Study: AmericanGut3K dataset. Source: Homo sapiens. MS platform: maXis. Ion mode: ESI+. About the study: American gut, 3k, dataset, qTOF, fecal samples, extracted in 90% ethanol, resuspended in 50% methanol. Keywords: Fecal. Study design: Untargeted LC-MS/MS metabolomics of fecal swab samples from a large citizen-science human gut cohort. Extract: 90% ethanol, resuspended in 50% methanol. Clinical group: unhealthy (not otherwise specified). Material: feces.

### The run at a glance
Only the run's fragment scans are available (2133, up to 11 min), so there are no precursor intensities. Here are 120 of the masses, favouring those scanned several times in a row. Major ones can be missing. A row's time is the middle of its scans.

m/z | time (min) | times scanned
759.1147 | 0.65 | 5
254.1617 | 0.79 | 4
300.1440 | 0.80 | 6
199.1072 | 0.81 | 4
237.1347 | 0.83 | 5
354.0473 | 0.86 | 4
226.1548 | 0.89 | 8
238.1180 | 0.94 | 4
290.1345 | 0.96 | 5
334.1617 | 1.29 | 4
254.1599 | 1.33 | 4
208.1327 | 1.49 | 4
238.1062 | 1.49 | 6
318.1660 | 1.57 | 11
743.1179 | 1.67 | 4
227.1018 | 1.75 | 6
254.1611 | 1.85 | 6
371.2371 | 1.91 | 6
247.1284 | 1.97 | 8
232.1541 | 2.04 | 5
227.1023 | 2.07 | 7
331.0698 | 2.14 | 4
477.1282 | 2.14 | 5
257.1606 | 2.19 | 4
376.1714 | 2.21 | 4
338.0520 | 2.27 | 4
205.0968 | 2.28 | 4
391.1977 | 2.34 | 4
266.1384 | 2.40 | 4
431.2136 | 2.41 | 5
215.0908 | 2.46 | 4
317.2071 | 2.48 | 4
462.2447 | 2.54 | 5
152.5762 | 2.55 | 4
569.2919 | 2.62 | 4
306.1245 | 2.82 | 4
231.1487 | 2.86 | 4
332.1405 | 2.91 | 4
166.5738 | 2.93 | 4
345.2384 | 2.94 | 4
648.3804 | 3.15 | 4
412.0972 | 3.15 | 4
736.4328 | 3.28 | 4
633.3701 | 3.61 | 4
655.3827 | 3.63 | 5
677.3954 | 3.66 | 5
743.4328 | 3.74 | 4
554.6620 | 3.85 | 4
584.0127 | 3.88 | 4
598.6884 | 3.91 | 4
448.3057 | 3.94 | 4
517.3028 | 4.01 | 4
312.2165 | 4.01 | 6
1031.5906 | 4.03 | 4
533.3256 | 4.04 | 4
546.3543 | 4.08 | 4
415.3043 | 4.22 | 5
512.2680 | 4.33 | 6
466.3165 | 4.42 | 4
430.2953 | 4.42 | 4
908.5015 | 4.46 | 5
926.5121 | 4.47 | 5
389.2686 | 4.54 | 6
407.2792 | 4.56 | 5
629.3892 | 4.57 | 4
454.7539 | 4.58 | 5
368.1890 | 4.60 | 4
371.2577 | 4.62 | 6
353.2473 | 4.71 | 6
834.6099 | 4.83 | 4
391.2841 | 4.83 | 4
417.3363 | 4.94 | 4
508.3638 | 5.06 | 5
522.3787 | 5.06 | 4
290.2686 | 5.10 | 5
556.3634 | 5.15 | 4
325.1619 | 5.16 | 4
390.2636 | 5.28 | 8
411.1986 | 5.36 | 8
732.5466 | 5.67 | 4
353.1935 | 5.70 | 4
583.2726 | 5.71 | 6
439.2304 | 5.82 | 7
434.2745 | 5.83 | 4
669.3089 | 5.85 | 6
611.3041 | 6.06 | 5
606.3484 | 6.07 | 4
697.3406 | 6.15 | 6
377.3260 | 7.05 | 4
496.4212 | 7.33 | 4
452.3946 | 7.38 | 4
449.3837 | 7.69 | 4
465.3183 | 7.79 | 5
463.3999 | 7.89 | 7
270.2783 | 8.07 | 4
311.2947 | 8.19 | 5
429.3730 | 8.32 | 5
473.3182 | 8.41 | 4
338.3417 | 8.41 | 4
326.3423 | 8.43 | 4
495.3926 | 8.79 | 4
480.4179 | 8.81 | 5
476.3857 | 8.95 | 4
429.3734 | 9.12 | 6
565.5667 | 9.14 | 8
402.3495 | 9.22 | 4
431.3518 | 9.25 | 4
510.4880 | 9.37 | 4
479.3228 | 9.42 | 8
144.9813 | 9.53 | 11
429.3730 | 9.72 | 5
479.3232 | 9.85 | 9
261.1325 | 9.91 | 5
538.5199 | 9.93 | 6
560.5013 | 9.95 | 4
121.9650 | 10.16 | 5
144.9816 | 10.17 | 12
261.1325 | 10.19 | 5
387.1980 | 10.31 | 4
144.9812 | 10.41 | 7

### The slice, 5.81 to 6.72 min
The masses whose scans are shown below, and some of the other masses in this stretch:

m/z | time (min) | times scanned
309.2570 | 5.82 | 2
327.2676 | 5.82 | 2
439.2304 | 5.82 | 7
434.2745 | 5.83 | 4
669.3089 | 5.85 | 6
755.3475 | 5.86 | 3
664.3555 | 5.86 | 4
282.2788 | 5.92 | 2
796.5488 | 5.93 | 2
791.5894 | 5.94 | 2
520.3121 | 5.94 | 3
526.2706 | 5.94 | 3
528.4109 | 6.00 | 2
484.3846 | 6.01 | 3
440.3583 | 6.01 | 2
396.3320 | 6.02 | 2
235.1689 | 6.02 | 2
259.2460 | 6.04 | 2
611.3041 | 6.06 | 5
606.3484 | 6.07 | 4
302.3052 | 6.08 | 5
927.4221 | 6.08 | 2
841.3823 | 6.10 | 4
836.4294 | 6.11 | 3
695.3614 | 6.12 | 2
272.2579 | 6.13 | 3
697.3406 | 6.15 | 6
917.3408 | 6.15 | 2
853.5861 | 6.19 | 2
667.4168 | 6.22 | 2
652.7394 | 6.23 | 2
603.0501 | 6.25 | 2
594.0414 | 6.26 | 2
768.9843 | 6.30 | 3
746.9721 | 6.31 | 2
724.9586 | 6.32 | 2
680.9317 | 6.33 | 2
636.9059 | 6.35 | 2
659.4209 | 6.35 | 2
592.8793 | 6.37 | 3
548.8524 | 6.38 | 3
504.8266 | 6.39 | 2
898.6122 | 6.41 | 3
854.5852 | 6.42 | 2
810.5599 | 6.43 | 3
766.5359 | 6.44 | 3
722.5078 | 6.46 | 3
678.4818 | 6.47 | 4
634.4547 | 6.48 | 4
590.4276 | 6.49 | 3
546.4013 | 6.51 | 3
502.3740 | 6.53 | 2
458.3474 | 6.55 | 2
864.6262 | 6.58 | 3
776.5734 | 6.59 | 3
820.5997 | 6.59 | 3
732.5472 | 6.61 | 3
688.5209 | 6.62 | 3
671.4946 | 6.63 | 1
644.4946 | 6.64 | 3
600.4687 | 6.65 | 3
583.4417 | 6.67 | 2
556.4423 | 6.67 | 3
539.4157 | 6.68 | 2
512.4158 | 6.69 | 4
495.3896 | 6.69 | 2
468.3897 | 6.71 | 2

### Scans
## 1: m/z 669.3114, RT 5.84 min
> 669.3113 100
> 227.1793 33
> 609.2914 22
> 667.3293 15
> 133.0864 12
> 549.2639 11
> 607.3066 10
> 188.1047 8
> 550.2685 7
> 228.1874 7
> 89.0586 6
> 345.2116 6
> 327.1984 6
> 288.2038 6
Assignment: Ion formula probably C31H50NaO14+. This scan alone may not settle the call.
Peak assignments: m/z 89.0586 C4H9O2+ | m/z 133.0864 C6H13O3+ | m/z 227.1793 C17H23+ | m/z 228.1874 C17H24+• | m/z 549.2639 C27H42NaO10+ | m/z 607.3066 C30H48NaO11+ (CH2O3 lost) | m/z 609.2914 C31H45O12+ | m/z 669.3113 precursor

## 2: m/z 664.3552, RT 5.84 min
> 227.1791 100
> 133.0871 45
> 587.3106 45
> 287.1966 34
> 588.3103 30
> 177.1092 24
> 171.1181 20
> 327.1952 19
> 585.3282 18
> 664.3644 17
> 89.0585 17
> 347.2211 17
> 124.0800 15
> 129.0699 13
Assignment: Ion formula probably C31H54NO14+. Another ion of the same compound would help confirm this.
Peak assignments: m/z 129.0699 C10H9+ | m/z 227.1791 C17H23+ | m/z 327.1952 C21H27O3+ | m/z 347.2211 C21H31O4+ | m/z 585.3282 C30H49O11+ (CH5NO3 lost) | m/z 588.3103 C29H48O12+•

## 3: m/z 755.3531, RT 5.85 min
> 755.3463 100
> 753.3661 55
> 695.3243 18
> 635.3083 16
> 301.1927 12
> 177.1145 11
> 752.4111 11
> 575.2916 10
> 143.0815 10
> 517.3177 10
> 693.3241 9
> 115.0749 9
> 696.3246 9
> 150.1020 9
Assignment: Mass differences fit C6H12O6 to 575.2916. Low-mass fragments fit 150.1020 C8H12N3+. No confident formula. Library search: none.

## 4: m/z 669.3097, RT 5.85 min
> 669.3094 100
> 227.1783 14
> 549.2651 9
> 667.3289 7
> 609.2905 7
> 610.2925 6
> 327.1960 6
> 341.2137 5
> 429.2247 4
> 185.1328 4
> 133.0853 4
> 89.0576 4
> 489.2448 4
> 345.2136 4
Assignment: Ion formula probably C31H50NaO14+. This scan alone may not settle the call.
Peak assignments: m/z 133.0853 C6H13O3+ | m/z 185.1328 C14H17+ | m/z 227.1783 C17H23+ | m/z 327.1960 C21H27O3+ | m/z 429.2247 C23H34NaO6+ | m/z 489.2448 C25H38NaO8+ | m/z 609.2905 C31H45O12+ | m/z 610.2925 C29H47NaO12+• | m/z 669.3094 precursor

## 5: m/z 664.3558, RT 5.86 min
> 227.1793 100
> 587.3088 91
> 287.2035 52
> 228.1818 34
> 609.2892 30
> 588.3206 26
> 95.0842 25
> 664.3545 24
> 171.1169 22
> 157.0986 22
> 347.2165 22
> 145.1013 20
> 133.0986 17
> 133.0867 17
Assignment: Ion formula probably C31H54NO14+. Another ion of the same compound would help confirm this.

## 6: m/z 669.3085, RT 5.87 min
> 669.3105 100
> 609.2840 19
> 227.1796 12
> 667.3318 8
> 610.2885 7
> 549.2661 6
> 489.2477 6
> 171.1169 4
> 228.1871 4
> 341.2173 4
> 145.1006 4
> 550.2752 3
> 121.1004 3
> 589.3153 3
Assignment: Ion formula probably C31H50NaO14+.
Peak assignments: m/z 121.1004 C9H13+ | m/z 145.1006 C11H13+ | m/z 171.1169 C13H15+ | m/z 227.1796 C17H23+ | m/z 228.1871 C17H24+• | m/z 341.2173 C15H33O8+ | m/z 609.2840 C29H46NaO12+ (C2H4O2 lost) | m/z 669.3105 precursor

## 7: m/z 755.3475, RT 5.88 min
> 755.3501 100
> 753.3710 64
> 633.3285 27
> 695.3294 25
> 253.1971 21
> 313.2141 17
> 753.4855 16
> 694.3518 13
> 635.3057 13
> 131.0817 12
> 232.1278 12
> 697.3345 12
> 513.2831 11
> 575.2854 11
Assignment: Mass differences fit C6H12O6 to 575.2854. No confident formula. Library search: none.

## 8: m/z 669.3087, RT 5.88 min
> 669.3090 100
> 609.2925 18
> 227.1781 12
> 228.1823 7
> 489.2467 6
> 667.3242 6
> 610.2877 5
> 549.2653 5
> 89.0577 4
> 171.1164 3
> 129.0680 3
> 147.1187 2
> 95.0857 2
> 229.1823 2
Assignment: Ion formula probably C31H50NaO14+. This scan alone may not settle the call.
Peak assignments: m/z 95.0857 C7H11+ | m/z 171.1164 C13H15+ | m/z 227.1781 C17H23+ | m/z 489.2467 C25H38NaO8+ | m/z 609.2925 C31H45O12+ | m/z 669.3090 precursor

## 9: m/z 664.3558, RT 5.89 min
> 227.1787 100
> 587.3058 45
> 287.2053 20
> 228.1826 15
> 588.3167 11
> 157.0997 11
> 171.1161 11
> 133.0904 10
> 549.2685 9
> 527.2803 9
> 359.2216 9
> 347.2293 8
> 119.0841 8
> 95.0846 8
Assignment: Ion formula probably C31H54NO14+. Another ion of the same compound would help confirm this.
Peak assignments: m/z 95.0846 C7H11+ | m/z 171.1161 C13H15+ | m/z 227.1787 C17H23+ | m/z 359.2216 C22H31O4+ | m/z 549.2685 C29H41O10+ | m/z 587.3058 C29H47O12+ (C2H7NO2 lost)

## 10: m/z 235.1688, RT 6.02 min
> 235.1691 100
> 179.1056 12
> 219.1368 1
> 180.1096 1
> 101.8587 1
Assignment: Best structure, with high confidence: 3,5-Ditert-butyl-4-hydroxybenzaldehyde, CC(C)(C)c1cc(C=O)cc(C(C)(C)C)c1O (C15H22O2, [M+H]+).
Candidates for C15H22O2 [M+H]+, with the chance of each: 91% 3,5-Ditert-butyl-4-hydroxybenzaldehyde, CC(C)(C)c1cc(C=O)cc(C(C)(C)C)c1O | 5% 3,5-Di-tert-butylsalicylaldehyde, CC(C)(C)c1cc(C=O)c(O)c(C(C)(C)C)c1 | 4% something else
Peak assignments: m/z 179.1056 C11H15O2+ (piece *c1cc(C=O)cc(C(C)(C)C)c1O) | m/z 219.1368 C14H19O2+ (CH4 lost) | m/z 235.1691 precursor

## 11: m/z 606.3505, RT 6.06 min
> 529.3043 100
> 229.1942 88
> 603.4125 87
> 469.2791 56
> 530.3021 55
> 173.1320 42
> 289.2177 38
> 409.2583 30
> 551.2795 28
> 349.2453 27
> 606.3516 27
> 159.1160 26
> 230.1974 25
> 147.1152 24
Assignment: Ion formula probably C29H52NO12+. This scan alone may not settle the call.

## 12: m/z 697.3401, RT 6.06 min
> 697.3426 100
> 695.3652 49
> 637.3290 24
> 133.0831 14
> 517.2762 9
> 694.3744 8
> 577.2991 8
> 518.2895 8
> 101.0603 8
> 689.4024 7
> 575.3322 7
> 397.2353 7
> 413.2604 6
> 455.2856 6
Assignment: Ion formula probably C33H54NaO14+. This scan alone may not settle the call.

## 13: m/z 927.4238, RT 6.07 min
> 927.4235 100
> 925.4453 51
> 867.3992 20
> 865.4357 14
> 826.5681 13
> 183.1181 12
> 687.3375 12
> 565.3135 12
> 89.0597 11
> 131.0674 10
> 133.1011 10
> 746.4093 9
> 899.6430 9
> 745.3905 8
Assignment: Mass differences fit C2H4O2 to 867.3992. Low-mass fragments fit 133.1011 C10H13+, 89.0597 C4H9O2+. Possible markers: 89.0597 (polyethylene glycol unit). No confident formula. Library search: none.

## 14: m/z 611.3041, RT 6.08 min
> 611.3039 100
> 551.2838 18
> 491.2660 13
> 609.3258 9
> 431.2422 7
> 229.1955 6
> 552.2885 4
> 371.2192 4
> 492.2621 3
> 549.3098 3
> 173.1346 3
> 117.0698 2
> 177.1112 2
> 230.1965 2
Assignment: Ion formula probably C29H48NaO12+. This scan alone may not settle the call.

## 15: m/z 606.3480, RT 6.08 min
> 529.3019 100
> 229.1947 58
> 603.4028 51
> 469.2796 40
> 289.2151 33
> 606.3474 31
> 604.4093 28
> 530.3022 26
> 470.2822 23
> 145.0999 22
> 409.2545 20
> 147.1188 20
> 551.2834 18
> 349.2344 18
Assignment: Ion formula probably C29H52NO12+. This scan alone may not settle the call.
Peak assignments: m/z 145.0999 C11H13+ | m/z 229.1947 C17H25+ | m/z 289.2151 C19H29O2+ | m/z 469.2796 C25H41O8+ | m/z 529.3019 C27H45O10+ (C2H7NO2 lost) | m/z 606.3474 precursor

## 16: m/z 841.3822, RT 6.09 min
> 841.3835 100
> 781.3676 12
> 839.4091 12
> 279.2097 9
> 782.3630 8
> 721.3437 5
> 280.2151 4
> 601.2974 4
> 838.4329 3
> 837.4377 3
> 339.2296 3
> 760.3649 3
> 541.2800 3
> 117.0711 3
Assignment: Ion formula probably C41H54N8NaO10+. This scan alone may not settle the call.
Peak assignments: m/z 279.2097 C21H27+ | m/z 781.3676 C41H49N8O8+ | m/z 782.3630 C40H51N6NaO9+• | m/z 841.3835 precursor

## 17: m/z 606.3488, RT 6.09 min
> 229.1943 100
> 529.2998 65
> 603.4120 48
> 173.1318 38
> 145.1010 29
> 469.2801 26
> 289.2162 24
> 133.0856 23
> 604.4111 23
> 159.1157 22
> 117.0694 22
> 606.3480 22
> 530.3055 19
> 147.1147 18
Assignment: Ion formula probably C29H52NO12+. This scan alone may not settle the call.
Peak assignments: m/z 117.0694 C9H9+ | m/z 133.0856 C6H13O3+ | m/z 145.1010 C11H13+ | m/z 159.1157 C12H15+ | m/z 173.1318 C13H17+ | m/z 229.1943 C17H25+ | m/z 289.2162 C19H29O2+ | m/z 469.2801 C25H41O8+ | m/z 529.2998 C27H45O10+ (C2H7NO2 lost) | m/z 606.3480 precursor

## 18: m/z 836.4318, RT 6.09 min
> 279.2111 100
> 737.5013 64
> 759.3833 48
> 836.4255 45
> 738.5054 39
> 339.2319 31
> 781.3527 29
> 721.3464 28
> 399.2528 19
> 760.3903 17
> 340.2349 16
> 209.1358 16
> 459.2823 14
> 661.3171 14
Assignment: No confident formula. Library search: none.

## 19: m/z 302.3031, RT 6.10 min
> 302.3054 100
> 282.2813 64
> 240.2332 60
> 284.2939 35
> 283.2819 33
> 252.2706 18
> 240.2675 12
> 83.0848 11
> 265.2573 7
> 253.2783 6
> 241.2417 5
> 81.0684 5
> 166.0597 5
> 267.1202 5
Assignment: Low-mass fragments fit 83.0848 C6H11+. No confident formula. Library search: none.

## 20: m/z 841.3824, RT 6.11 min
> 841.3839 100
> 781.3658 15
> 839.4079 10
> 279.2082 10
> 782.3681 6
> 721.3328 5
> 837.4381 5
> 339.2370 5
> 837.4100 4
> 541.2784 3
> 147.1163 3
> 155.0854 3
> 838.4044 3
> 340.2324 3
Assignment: Ion formula probably C41H54N8NaO10+. This scan alone may not settle the call.
Peak assignments: m/z 147.1163 C11H15+ | m/z 155.0854 C12H11+ | m/z 841.3839 precursor

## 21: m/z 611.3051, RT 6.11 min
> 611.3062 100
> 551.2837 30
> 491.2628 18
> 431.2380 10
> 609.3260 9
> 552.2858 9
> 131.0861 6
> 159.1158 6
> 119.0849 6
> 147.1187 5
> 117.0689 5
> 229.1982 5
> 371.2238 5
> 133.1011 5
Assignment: Ion formula probably C29H48NaO12+. This scan alone may not settle the call.
Peak assignments: m/z 117.0689 C9H9+ | m/z 119.0849 C9H11+ | m/z 131.0861 C10H11+ | m/z 133.1011 C10H13+ | m/z 159.1158 C12H15+ | m/z 431.2380 C23H36NaO6+ | m/z 611.3062 precursor

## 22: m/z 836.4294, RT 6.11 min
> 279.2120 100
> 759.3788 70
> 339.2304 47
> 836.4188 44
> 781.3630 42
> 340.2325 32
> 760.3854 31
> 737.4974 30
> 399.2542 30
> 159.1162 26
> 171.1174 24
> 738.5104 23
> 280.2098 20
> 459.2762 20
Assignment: Ion formula probably C39H66NO18+. Another ion of the same compound would help confirm this.
Peak assignments: m/z 159.1162 C12H15+ | m/z 171.1174 C13H15+ | m/z 280.2098 C13H30NO5+ | m/z 339.2304 C23H31O2+ | m/z 340.2325 C15H34NO7+ | m/z 759.3788 C37H59O16+ (C2H7NO2 lost) | m/z 760.3854 C37H60O16+• | m/z 836.4188 precursor

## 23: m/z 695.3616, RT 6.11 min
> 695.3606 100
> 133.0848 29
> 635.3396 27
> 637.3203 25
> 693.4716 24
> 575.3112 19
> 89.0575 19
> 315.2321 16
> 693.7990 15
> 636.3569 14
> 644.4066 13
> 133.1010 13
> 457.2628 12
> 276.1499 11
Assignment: Ion formula probably C36H55O13+. This scan alone may not settle the call.

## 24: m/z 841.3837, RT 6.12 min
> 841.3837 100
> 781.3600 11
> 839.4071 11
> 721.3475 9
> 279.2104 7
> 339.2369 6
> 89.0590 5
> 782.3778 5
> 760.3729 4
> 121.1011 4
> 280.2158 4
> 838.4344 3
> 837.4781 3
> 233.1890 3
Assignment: Ion formula probably C41H54N8NaO10+. This scan alone may not settle the call.
Peak assignments: m/z 121.1011 C9H13+ | m/z 233.1890 C16H25O+ | m/z 279.2104 C21H27+ | m/z 781.3600 C39H50N8NaO8+ (C2H4O2 lost) | m/z 841.3837 precursor

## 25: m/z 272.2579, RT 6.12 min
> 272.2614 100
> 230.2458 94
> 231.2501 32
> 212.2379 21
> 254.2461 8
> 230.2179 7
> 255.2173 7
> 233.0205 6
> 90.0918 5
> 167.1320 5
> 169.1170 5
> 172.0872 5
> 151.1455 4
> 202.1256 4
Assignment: Mass differences fit C2H2O to 230.2458. Low-mass fragments fit 90.0918 C4H12NO+. No confident formula. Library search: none.

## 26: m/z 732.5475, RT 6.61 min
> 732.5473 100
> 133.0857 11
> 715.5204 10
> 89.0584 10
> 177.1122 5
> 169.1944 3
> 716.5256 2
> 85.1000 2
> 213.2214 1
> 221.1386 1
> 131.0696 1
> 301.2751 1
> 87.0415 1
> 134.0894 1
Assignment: Ion C36H78NO13+, likely [M+NH4]+ of C36H74O13; structure open. Likely class: Organooxygen compounds.
Candidates for C36H74O13 [M+NH4]+, with the chance of each: 42% CCCCCCCCCCCCOCCOCCOCCOCCOCCOCCOCCOCCOCCOCCOCCOCCO | 58% something else
Peak assignments: m/z 131.0696 C6H11O3+ | m/z 133.0857 C6H13O3+ | m/z 169.1944 C12H25+ | m/z 177.1122 C8H17O4+ | m/z 213.2214 C14H29O+ | m/z 221.1386 C10H21O5+ | m/z 715.5204 C36H75O13+ (NH3 lost) | m/z 732.5473 precursor

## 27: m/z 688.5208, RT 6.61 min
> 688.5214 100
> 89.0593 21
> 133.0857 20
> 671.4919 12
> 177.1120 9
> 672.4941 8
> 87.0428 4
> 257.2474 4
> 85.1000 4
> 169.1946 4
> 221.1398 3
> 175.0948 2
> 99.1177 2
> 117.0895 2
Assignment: Level 3: related to the [M+NH4]+ ion of Polidocanol, CCCCCCCCCCCCOCCOCCOCCOCCOCCOCCOCCOCCOCCO, with +C4H8O2 (+88.0524 Da). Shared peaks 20, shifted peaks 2. Formula C34H70O12, [M+NH4]+. The formula is firmer than the structure.
Peak assignments: m/z 89.0593 C4H9O2+ | m/z 133.0857 C6H13O3+ | m/z 169.1946 C12H25+ | m/z 177.1120 C8H17O4+ | m/z 221.1398 C13H19NO2+• | m/z 257.2474 C16H33O2+ | m/z 671.4919 C34H71O12+ (NH3 lost) | m/z 688.5214 precursor

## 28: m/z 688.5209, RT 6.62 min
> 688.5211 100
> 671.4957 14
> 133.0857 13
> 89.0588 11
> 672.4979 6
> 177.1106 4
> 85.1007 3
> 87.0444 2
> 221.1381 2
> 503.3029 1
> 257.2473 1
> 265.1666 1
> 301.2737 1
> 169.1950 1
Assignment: Ion C34H74NO12+, likely [M+NH4]+ of C34H70O12; structure open. Likely class: Organooxygen compounds.
Candidates for C34H70O12 [M+NH4]+, with the chance of each: 48% CCCCCCCCCCCCOCCOCCOCCOCCOCCOCCOCCOCCOCCOCCOCCO | 52% something else
Peak assignments: m/z 85.1007 C6H13+ | m/z 87.0444 C4H7O2+ | m/z 89.0588 C4H9O2+ | m/z 133.0857 C6H13O3+ | m/z 169.1950 C12H25+ | m/z 221.1381 C10H21O5+ | m/z 257.2473 C16H33O2+ | m/z 301.2737 C18H37O3+ | m/z 503.3029 C22H47O12+ | m/z 671.4957 C34H71O12+ (NH3 lost) | m/z 688.5211 precursor

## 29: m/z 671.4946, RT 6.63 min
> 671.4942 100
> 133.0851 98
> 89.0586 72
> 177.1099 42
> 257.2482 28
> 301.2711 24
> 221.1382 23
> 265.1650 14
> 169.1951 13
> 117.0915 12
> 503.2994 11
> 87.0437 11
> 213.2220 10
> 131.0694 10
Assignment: Appears at about the same time as scan 27, and the two masses fit one molecule, C34H70O12, as [M+NH4]+ there and [M+H]+ here. The ion is then C34H71O12+.
Candidates for C34H70O12 [M+H]+, with the chance of each: 45% CCCCCCCCCCCCOCCOCCOCCOCCOCCOCCOCCOCCOCCOCCOCCO | 55% something else
Peak assignments: m/z 87.0437 C4H7O2+ | m/z 89.0586 C4H9O2+ | m/z 117.0915 C6H13O2+ | m/z 131.0694 C6H11O3+ | m/z 133.0851 C6H13O3+ | m/z 169.1951 C12H25+ | m/z 213.2220 C14H29O+ | m/z 221.1382 C10H21O5+ | m/z 257.2482 C16H33O2+ | m/z 265.1650 C12H25O6+ | m/z 671.4942 precursor

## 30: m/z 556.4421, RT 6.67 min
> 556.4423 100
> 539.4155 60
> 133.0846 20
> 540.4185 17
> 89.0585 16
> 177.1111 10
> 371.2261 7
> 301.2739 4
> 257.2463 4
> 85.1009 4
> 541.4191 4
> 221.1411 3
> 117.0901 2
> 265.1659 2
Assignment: Tentatively Octaethylene glycol monododecyl ether, CCCCCCCCCCCCOCCOCCOCCOCCOCCOCCOCCOCCO or a related isomer (C28H58O9, [M+NH4]+). Likely class: Organooxygen compounds.
Peak assignments: m/z 85.1009 C6H13+ | m/z 89.0585 C4H9O2+ | m/z 133.0846 C6H13O3+ | m/z 177.1111 C8H17O4+ | m/z 257.2463 C16H33O2+ | m/z 301.2739 C18H37O3+ | m/z 371.2261 C16H35O9+ | m/z 539.4155 C28H59O9+ (NH3 lost) | m/z 556.4423 precursor

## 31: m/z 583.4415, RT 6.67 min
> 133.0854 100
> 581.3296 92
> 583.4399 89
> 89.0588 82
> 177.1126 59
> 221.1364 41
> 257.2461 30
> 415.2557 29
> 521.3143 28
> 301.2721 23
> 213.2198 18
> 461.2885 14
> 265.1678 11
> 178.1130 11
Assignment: Polidocanol, CCCCCCCCCCCCOCCOCCOCCOCCOCCOCCOCCOCCOCCO or a close isomer (C30H62O10, [M+H]+). Likely class: Organooxygen compounds.
Candidates for C30H62O10 [M+H]+, with the chance of each: 48% Polidocanol, CCCCCCCCCCCCOCCOCCOCCOCCOCCOCCOCCOCCOCCO | 52% something else
Peak assignments: m/z 89.0588 C4H9O2+ | m/z 133.0854 C6H13O3+ | m/z 177.1126 C8H17O4+ | m/z 213.2198 C14H29O+ | m/z 257.2461 C16H33O2+ | m/z 301.2721 C18H37O3+ | m/z 583.4399 precursor

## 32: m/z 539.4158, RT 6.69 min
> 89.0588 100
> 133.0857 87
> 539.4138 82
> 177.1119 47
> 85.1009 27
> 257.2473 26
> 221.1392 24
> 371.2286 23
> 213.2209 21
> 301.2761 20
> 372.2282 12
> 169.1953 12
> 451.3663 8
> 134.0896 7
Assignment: Comes out with scan 30, and together they fit one molecule, C28H58O9, as [M+NH4]+ there and [M+H]+ here. The ion is then C28H59O9+.
Candidates for C28H58O9 [M+H]+, with the chance of each: 50% Octaethylene glycol monododecyl ether, CCCCCCCCCCCCOCCOCCOCCOCCOCCOCCOCCOCCO | 50% something else
Peak assignments: m/z 85.1009 C6H13+ | m/z 89.0588 C4H9O2+ | m/z 133.0857 C6H13O3+ | m/z 169.1953 C12H25+ | m/z 177.1119 C8H17O4+ | m/z 213.2209 C14H29O+ | m/z 257.2473 C16H33O2+ | m/z 371.2286 C16H35O9+ | m/z 539.4138 precursor

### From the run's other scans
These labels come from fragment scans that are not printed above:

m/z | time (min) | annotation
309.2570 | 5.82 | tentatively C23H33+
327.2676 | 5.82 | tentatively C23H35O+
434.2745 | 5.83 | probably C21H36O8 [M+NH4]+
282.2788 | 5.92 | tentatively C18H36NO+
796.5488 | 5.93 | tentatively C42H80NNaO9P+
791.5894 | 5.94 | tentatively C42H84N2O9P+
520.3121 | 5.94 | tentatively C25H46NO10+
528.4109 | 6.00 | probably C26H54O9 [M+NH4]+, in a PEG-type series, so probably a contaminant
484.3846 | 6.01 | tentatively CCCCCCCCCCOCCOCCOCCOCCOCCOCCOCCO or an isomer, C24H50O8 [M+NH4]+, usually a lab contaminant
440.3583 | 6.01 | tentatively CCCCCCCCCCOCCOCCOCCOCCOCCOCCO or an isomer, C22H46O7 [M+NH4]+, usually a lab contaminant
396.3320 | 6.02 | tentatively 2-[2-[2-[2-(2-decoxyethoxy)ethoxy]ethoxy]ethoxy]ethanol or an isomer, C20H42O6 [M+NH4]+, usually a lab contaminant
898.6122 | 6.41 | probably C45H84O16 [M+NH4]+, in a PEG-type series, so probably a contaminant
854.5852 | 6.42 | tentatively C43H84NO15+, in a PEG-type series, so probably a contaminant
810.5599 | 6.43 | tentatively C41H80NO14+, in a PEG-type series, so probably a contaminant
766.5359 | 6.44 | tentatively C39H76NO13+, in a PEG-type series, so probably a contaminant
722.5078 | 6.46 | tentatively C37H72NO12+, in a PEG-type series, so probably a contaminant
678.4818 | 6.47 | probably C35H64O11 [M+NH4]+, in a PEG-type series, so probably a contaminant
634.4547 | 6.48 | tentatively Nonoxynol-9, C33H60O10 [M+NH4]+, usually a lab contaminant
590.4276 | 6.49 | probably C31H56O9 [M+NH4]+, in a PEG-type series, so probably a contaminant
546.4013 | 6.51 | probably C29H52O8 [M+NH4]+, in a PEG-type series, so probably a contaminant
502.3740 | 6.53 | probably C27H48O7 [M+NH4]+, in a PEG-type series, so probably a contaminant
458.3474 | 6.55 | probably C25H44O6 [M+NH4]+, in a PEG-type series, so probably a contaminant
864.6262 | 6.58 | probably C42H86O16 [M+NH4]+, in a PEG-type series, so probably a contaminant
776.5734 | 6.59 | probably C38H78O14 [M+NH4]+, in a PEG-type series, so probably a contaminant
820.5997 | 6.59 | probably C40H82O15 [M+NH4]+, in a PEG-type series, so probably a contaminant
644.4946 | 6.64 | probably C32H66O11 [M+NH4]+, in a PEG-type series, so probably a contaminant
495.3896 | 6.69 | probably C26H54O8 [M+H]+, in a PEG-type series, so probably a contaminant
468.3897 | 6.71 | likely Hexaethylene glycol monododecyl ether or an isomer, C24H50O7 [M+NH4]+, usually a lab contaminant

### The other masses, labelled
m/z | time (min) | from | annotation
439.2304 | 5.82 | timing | probably [M+Na]+ of the molecule that gives 434.2745 (C21H36O8)
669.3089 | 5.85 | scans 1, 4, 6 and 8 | tentatively C31H50NaO14+
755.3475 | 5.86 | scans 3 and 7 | unlabelled
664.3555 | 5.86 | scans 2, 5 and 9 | tentatively C31H54NO14+
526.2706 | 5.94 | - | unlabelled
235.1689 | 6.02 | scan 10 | 3,5-Ditert-butyl-4-hydroxybenzaldehyde, C15H22O2 [M+H]+, usually a lab contaminant
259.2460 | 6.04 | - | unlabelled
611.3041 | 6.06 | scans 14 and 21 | tentatively C29H48NaO12+
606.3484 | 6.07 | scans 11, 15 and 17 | tentatively C29H52NO12+
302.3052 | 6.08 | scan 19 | unlabelled
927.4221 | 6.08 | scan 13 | unlabelled
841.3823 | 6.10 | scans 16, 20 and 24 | tentatively C41H54N8NaO10+
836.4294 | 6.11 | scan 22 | tentatively C39H66NO18+
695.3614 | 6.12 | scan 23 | tentatively C36H55O13+
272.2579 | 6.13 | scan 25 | unlabelled
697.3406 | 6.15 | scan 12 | tentatively C33H54NaO14+
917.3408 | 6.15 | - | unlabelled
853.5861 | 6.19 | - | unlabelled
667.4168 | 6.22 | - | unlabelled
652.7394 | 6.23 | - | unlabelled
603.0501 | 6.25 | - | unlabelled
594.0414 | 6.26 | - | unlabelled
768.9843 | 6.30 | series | probably an ethoxylated polymer, one of a series with steps of C2H4O
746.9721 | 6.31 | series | probably an ethoxylated polymer, one of a series with steps of C2H4O
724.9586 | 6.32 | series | probably an ethoxylated polymer, one of a series with steps of C2H4O
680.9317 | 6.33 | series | probably an ethoxylated polymer, one of a series with steps of C2H4O
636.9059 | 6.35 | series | probably an ethoxylated polymer, one of a series with steps of C2H4O
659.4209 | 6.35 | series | probably an ethoxylated polymer, one of a series with steps of C2H4O
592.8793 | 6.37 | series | probably an ethoxylated polymer, one of a series with steps of C2H4O
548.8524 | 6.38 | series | probably an ethoxylated polymer, one of a series with steps of C2H4O
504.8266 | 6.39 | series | probably an ethoxylated polymer, one of a series with steps of C2H4O
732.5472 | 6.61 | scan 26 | probably C36H74O13 [M+NH4]+, in a PEG-type series, so probably a contaminant
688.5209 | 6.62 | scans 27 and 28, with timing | probably [M+NH4]+ of the molecule that gives 671.4946 (C34H70O12), in a PEG-type series, so probably a contaminant
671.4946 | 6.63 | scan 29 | probably C34H70O12 [M+H]+, in a PEG-type series, so probably a contaminant
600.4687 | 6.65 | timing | probably [M+NH4]+ of the molecule that gives 583.4417 (Polidocanol or an isomer), usually a lab contaminant
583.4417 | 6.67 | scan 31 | Polidocanol or an isomer, C30H62O10 [M+H]+, usually a lab contaminant
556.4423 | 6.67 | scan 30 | tentatively Octaethylene glycol monododecyl ether or an isomer, C28H58O9 [M+NH4]+, usually a lab contaminant
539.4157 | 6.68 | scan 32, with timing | probably [M+H]+ of the molecule that gives 556.4423 (tentatively Octaethylene glycol monododecyl ether or an isomer), usually a lab contaminant
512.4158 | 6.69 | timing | probably [M+NH4]+ of the molecule that gives 495.3896 (C26H54O8), in a PEG-type series, so probably a contaminant

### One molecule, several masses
- At 5.83 min, 2 masses probably come from one molecule, C21H36O8: 434.2745 [M+NH4]+ and 439.2304 [M+Na]+.
- At 6.63 min, 2 masses probably come from one molecule, C34H70O12, in a PEG-type series, so probably a contaminant: 671.4946 [M+H]+ and 688.5209 [M+NH4]+.
- At 6.67 min, 2 masses probably come from one molecule, Polidocanol or an isomer (C30H62O10), usually a lab contaminant: 583.4417 [M+H]+ and 600.4687 [M+NH4]+.
- At 6.67 min, 2 masses probably come from one molecule, tentatively Octaethylene glycol monododecyl ether or an isomer (C28H58O9), usually a lab contaminant: 556.4423 [M+NH4]+ and 539.4157 [M+H]+.
- At 6.69 min, 2 masses probably come from one molecule, C26H54O8, in a PEG-type series, so probably a contaminant: 495.3896 [M+H]+ and 512.4158 [M+NH4]+.